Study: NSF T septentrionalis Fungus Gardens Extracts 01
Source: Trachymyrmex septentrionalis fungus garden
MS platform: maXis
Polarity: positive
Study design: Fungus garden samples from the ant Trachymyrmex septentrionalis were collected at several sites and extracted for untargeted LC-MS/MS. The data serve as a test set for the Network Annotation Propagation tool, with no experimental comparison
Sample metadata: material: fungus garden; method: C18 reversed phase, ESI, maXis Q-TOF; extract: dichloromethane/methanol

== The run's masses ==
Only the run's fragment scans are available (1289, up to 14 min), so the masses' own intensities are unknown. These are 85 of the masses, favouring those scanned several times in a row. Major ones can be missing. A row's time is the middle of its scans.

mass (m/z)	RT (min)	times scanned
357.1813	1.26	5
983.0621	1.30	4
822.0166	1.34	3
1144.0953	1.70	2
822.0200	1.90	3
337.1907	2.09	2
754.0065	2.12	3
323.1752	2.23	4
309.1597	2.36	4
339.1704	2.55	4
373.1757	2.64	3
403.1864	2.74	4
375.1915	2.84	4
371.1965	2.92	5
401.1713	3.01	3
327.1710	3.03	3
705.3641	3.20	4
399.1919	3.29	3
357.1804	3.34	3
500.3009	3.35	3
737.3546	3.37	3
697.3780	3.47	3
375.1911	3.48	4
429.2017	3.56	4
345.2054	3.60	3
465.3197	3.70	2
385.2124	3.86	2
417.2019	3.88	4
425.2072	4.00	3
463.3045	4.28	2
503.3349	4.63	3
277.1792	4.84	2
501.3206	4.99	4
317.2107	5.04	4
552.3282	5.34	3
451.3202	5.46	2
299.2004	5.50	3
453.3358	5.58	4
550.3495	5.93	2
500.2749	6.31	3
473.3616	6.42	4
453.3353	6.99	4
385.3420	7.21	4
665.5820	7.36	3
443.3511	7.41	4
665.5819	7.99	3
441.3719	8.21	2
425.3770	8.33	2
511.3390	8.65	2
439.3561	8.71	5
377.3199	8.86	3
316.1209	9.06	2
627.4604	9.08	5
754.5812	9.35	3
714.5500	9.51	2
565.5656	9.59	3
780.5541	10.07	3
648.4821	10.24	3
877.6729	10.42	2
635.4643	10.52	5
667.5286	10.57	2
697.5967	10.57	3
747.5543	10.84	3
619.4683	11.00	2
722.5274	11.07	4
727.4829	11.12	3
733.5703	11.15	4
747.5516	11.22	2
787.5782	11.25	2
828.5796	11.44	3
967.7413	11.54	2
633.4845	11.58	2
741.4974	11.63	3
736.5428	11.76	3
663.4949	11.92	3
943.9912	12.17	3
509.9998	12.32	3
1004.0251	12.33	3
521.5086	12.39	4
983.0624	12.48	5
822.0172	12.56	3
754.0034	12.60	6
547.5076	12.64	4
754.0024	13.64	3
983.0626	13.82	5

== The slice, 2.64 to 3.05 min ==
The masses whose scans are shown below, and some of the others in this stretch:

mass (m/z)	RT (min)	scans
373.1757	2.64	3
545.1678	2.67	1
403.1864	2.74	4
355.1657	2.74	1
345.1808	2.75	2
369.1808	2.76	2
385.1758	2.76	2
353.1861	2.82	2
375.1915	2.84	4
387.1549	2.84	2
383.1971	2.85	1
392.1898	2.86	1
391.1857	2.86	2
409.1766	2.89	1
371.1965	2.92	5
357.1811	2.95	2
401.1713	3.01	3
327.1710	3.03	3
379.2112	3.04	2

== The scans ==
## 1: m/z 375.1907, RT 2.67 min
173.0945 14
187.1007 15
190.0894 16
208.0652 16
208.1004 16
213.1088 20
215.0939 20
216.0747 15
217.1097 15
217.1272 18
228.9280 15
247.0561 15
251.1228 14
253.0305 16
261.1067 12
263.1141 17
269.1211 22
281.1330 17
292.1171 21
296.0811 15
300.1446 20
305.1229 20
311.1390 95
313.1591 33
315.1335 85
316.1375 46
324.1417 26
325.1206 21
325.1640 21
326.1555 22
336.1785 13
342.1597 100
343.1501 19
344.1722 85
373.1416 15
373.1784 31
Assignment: Tentative composition C20H27N2O5+.

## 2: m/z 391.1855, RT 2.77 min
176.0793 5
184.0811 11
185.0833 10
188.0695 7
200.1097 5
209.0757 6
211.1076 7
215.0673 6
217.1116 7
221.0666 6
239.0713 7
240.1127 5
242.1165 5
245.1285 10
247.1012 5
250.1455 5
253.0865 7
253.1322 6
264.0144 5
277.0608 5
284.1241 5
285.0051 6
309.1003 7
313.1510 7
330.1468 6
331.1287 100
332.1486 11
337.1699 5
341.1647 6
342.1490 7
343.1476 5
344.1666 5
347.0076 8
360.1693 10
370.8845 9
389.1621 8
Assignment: C20H27N2O6+; most likely C20H26N2O6 as [M+H]+. No structure assigned. A better scan would help confirm this. Estimated probability 0.74.
Peak formulas, by exact mass: 360.1693 C19H24N2O5+• | 332.1486 C18H22NO5+ (C2H5NO lost) | 331.1287 C17H19N2O5+ (C3H8O lost) | 253.1322 C16H17N2O+ | 245.1285 C14H17N2O2+ | 242.1165 C15H16NO2+ | 211.1076 C10H15N2O3+ | 209.0757 C6H13N2O6+ | 188.0695 C11H10NO2+ | 185.0833 C12H11NO+• | 184.0811 C5H14NO6+

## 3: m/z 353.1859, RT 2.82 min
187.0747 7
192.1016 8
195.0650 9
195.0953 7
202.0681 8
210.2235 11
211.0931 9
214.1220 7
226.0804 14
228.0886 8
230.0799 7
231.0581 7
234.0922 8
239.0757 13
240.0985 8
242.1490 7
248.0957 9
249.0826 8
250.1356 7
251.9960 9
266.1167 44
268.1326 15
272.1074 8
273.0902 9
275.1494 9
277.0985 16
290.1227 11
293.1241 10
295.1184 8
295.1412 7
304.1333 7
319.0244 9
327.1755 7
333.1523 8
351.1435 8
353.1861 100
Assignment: C21H25N2O3+; most likely C21H24N2O3 as [M+H]+. No structure assigned.

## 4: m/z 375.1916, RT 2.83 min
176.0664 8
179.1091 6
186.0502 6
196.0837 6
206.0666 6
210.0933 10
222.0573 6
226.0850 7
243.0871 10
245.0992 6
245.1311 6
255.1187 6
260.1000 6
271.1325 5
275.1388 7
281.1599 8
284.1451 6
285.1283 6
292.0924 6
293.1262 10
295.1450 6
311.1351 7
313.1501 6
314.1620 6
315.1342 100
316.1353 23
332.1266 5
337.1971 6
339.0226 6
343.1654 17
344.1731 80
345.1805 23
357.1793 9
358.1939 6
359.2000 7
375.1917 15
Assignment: C20H27N2O5+; most likely C20H26N2O5 as [M+H]+. No structure assigned. Estimated probability 0.83.
Peak formulas, by exact mass: 375.1917 C20H27N2O5+ precursor | 357.1793 C20H25N2O4+ (H2O lost) | 345.1805 C19H25N2O4+ (CH2O lost) | 344.1731 C19H24N2O4+• | 343.1654 C19H23N2O4+ (CH4O lost) | 315.1342 C17H19N2O4+ (C3H8O lost) | 295.1450 C18H19N2O2+ | 293.1262 C15H19NO5+• | 275.1388 C15H19N2O3+ | 271.1325 C17H19O3+ | 245.1311 C19H17+ | 226.0850 C14H12NO2+

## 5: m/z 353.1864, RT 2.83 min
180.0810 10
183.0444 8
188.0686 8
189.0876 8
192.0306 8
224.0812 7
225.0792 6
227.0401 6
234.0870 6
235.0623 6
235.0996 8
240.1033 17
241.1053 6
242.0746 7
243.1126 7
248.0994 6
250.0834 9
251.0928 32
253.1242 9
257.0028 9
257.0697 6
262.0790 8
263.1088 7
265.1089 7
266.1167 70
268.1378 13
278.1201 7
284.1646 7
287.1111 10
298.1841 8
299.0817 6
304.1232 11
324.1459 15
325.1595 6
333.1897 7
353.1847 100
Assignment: C21H25N2O3+; most likely C21H24N2O3 as [M+H]+. No structure assigned. Estimated probability 0.81.
Peak formulas, by exact mass: 353.1847 C21H25N2O3+ precursor | 324.1459 C19H20N2O3+• | 284.1646 C18H22NO2+ (C3H3NO lost) | 266.1167 C17H16NO2+ (C4H9NO lost) | 265.1089 C17H15NO2+• | 251.0928 C16H13NO2+• | 243.1126 C14H15N2O2+ | 235.0996 C16H13NO+• | 183.0444 C12H7O2+ | 180.0810 C13H10N+

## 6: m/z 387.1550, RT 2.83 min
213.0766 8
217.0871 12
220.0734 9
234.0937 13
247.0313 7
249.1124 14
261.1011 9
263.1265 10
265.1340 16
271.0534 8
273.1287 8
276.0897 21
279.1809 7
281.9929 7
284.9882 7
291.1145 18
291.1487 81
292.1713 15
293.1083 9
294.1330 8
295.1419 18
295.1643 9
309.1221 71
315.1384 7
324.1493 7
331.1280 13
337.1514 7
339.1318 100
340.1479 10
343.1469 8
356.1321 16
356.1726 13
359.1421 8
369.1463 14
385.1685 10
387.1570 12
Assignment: Tentative composition C20H23N2O6+.

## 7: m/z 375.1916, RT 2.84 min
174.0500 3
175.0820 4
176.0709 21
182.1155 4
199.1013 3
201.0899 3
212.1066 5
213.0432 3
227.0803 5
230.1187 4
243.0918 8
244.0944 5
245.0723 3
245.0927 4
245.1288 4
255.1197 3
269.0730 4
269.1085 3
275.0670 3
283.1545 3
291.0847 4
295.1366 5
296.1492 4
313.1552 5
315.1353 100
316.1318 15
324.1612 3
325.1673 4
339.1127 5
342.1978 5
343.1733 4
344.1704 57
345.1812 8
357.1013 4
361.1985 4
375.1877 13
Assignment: Tentative composition C20H27N2O5+. A better scan would help confirm this.

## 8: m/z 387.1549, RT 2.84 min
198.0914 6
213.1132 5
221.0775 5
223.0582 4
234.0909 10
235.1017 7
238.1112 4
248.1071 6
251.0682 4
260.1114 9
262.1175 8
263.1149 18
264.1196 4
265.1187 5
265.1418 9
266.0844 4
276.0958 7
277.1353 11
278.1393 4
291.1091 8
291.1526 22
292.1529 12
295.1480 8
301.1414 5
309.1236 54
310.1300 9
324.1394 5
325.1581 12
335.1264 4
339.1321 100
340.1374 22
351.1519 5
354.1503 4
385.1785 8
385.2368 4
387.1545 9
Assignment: Tentative composition C20H23N2O6+. Estimated probability 0.57.
Peak formulas, by exact mass: 387.1545 C20H23N2O6+ precursor | 339.1321 C19H19N2O4+ (CH4O2 lost) | 309.1236 C18H17N2O3+ (C2H6O3 lost) | 263.1149 C14H17NO4+• | 260.1114 C11H18NO6+ | 248.1071 C17H14NO+ | 234.0909 C16H12NO+ | 221.0775 C7H13N2O6+ | 198.0914 C13H12NO+

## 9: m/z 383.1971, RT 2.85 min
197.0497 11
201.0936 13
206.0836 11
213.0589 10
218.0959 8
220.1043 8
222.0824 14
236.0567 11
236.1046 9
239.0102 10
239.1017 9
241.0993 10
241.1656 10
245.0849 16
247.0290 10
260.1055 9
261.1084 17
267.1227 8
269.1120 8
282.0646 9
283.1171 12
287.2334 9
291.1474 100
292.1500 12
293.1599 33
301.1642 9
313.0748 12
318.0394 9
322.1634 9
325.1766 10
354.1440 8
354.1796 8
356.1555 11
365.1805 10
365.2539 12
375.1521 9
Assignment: Tentative composition C22H27N2O4+. A better scan would help confirm this.

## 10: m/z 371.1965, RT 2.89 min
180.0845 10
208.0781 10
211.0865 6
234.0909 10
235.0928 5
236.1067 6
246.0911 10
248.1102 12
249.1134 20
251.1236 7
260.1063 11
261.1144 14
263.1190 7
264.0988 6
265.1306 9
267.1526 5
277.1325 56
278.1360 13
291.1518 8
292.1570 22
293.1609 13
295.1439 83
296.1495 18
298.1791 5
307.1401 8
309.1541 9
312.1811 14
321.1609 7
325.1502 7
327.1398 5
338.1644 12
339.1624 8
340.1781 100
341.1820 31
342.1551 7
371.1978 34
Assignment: Tentatively CON1C(=O)C2(c3ccccc31)C1CC3C(CO1)C1C2C3(C(C)O)CN1C or a related isomer (C21H26N2O4, [M+H]+). Estimated probability 0.50.
Ranked candidates for C21H26N2O4 [M+H]+: CON1C(=O)C2(c3ccccc31)C1CC3C(CO1)C1C2C3(C(C)O)CN1C (35%) | something else (65%)
Peak formulas, by exact mass: 371.1978 C21H27N2O4+ precursor | 340.1781 C20H24N2O3+• | 321.1609 C20H21N2O2+ | 298.1791 C19H24NO2+ (C2H3NO2 lost) | 295.1439 C18H19N2O2+ (C3H8O2 lost) | 293.1609 C16H23NO4+• | 292.1570 C19H20N2O+• | 277.1325 C18H17N2O+ | 261.1144 C18H15NO+• | 260.1063 C18H14NO+ | 249.1134 C17H15NO+• | 236.1067 C16H14NO+ | 211.0865 C13H11N2O+

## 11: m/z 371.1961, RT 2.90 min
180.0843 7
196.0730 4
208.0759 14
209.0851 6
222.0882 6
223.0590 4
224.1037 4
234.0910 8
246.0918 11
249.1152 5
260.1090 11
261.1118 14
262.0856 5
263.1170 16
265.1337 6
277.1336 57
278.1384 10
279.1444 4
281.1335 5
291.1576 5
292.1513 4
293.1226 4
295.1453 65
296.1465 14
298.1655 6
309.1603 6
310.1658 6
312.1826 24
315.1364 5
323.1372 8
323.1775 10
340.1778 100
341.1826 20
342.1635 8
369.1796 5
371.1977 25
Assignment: Tentatively CON1C(=O)C2(c3ccccc31)C1CC3C(CO1)C1C2C3(C(C)O)CN1C or a related isomer (C21H26N2O4, [M+H]+). Estimated probability 0.50.
Ranked candidates for C21H26N2O4 [M+H]+: CON1C(=O)C2(c3ccccc31)C1CC3C(CO1)C1C2C3(C(C)O)CN1C (35%) | something else (65%)
Peak formulas, by exact mass: 371.1977 C21H27N2O4+ precursor | 340.1778 C20H24N2O3+• | 323.1372 C19H19N2O3+ | 312.1826 C19H24N2O2+• | 309.1603 C19H21N2O2+ (C2H6O2 lost) | 295.1453 C18H19N2O2+ (C3H8O2 lost) | 291.1576 C17H23O4+ (C4H4N2 lost) | 277.1336 C18H17N2O+ | 265.1337 C17H17N2O+ | 261.1118 C15H17O4+ | 208.0759 C14H10NO+

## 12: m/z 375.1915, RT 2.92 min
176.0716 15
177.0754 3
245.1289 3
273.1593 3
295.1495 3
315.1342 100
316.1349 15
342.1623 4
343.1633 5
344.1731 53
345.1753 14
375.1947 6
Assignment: Tentatively CCC1NC2CC3(C(=O)N(OC)c4cc(OC)ccc43)C3OCC2C1C3O or a related isomer (C20H26N2O5, [M+H]+). Estimated probability 0.59.
Ranked candidates for C20H26N2O5 [M+H]+: CCC1NC2CC3(C(=O)N(OC)c4cc(OC)ccc43)C3OCC2C1C3O (24%) | something else (76%)
Peak formulas, by exact mass: 375.1947 C20H27N2O5+ precursor | 344.1731 C19H24N2O4+• | 343.1633 C19H23N2O4+ (CH4O lost) | 315.1342 C17H19N2O4+ (C3H8O lost)

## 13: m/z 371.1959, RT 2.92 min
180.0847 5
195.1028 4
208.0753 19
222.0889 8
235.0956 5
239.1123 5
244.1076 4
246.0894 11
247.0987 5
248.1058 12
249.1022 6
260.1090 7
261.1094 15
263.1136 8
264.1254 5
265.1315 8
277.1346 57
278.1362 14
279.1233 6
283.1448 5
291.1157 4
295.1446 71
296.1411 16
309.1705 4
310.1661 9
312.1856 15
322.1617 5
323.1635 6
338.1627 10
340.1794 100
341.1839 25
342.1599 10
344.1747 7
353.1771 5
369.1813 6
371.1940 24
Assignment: C21H27N2O4+; most likely C21H26N2O4 as [M+H]+. No structure assigned. Estimated probability 0.96.
Ranked candidates for C21H26N2O4 [M+H]+: CON1C(=O)C2(c3ccccc31)C1CC3C(CO1)C1C2C3(C(C)O)CN1C (35%) | something else (65%)
Peak formulas, by exact mass: 371.1940 C21H27N2O4+ precursor | 340.1794 C20H24N2O3+• | 296.1411 C19H20O3+• | 295.1446 C18H19N2O2+ (C3H8O2 lost) | 283.1448 C17H19N2O2+ (C4H8O2 lost) | 277.1346 C18H17N2O+ | 246.0894 C14H14O4+• | 235.0956 C13H15O4+ | 208.0753 C14H10NO+

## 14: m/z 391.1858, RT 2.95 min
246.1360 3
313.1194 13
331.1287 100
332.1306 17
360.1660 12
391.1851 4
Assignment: C20H27N2O6+; most likely C20H26N2O6 as [M+H]+. No structure assigned. Estimated probability 0.86.
Peak formulas, by exact mass: 360.1660 C19H24N2O5+• | 331.1287 C17H19N2O5+ (C3H8O lost) | 313.1194 C17H17N2O4+

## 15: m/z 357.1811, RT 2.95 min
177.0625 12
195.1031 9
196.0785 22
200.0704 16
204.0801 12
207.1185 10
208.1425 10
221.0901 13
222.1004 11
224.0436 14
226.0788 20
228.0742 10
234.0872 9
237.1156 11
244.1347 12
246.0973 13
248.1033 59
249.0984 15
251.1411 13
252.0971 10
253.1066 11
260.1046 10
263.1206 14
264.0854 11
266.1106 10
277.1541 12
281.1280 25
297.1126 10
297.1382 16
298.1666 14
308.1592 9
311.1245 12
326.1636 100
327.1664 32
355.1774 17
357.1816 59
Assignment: Tentative composition C20H25N2O4+. Estimated probability 0.54.
Ranked candidates for C20H24N2O4 [M+H]+: CC=C1CNC2CC3(C(=O)N(OC)c4cc(O)ccc43)C3CC1C2CO3 (22%) | something else (78%)
Peak formulas, by exact mass: 326.1636 C19H22N2O3+• | 298.1666 C18H22N2O2+• | 297.1126 C18H17O4+ (C2H8N2 lost) | 281.1280 C17H17N2O2+ (C3H8O2 lost) | 277.1541 C15H21N2O3+ (C5H4O lost) | 260.1046 C15H16O4+• | 249.0984 C13H15NO4+• | 248.1033 C14H16O4+• | 237.1156 C16H15NO+• | 222.1004 C11H14N2O3+• | 200.0704 C12H10NO2+

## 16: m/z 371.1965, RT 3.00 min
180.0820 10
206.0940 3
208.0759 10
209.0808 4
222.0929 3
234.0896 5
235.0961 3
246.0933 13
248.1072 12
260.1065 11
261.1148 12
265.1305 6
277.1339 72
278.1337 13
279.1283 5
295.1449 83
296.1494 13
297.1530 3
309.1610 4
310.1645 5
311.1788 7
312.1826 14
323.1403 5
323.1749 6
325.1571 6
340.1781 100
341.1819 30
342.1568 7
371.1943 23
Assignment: Tentatively CON1C(=O)C2(c3ccccc31)C1CC3C(CO1)C1C2C3(C(C)O)CN1C or a related isomer (C21H26N2O4, [M+H]+). Estimated probability 0.51. Likely class: Gelsemium alkaloids.
Ranked candidates for C21H26N2O4 [M+H]+: CON1C(=O)C2(c3ccccc31)C1CC3C(CO1)C1C2C3(C(C)O)CN1C (35%) | something else (65%)
Peak formulas, by exact mass: 371.1943 C21H27N2O4+ precursor | 340.1781 C20H24N2O3+• | 323.1749 C20H23N2O2+ (CH4O2 lost) | 312.1826 C19H24N2O2+• | 295.1449 C18H19N2O2+ (C3H8O2 lost) | 277.1339 C18H17N2O+ | 261.1148 C18H15NO+• | 260.1065 C18H14NO+ | 208.0759 C14H10NO+

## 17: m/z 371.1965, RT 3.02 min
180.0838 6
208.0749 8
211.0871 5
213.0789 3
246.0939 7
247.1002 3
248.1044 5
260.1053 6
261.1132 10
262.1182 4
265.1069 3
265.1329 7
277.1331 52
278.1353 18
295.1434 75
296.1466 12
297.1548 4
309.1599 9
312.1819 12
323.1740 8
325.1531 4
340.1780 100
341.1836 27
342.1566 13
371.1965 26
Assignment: Tentatively CON1C(=O)C2(c3ccccc31)C1CC3C(CO1)C1C2C3(C(C)O)CN1C or a related isomer (C21H26N2O4, [M+H]+). Estimated probability 0.51.
Ranked candidates for C21H26N2O4 [M+H]+: CON1C(=O)C2(c3ccccc31)C1CC3C(CO1)C1C2C3(C(C)O)CN1C (35%) | something else (65%)
Peak formulas, by exact mass: 371.1965 C21H27N2O4+ precursor | 342.1566 C19H22N2O4+• | 340.1780 C20H24N2O3+• | 325.1531 C19H21N2O3+ (C2H6O lost) | 323.1740 C20H23N2O2+ (CH4O2 lost) | 312.1819 C19H24N2O2+• | 309.1599 C19H21N2O2+ (C2H6O2 lost) | 295.1434 C18H19N2O2+ (C3H8O2 lost) | 277.1331 C18H17N2O+ | 265.1329 C17H17N2O+ | 211.0871 C13H11N2O+ | 208.0749 C14H10NO+

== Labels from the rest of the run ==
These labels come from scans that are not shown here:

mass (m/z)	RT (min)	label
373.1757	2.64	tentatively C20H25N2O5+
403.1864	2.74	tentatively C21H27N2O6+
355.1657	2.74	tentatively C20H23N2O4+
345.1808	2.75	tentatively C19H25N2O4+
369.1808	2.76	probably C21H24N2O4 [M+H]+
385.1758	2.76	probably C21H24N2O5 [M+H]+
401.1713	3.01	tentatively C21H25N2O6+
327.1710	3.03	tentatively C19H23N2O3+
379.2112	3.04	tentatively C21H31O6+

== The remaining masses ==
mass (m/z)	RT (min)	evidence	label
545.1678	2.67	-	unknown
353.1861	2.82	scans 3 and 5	probably C21H24N2O3 [M+H]+
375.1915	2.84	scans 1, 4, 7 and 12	tentatively CCC1NC2CC3(C(=O)N(OC)c4cc(OC)ccc43)C3OCC2C1C3O or an isomer, C20H26N2O5 [M+H]+
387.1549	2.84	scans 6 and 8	tentatively C20H23N2O6+
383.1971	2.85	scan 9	tentatively C22H27N2O4+
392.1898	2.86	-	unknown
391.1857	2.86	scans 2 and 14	probably C20H26N2O6 [M+H]+
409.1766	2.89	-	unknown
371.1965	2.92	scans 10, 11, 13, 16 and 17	tentatively CON1C(=O)C2(c3ccccc31)C1CC3C(CO1)C1C2C3(C(C)O)CN1C or an isomer, C21H26N2O4 [M+H]+
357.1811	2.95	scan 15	tentatively C20H25N2O4+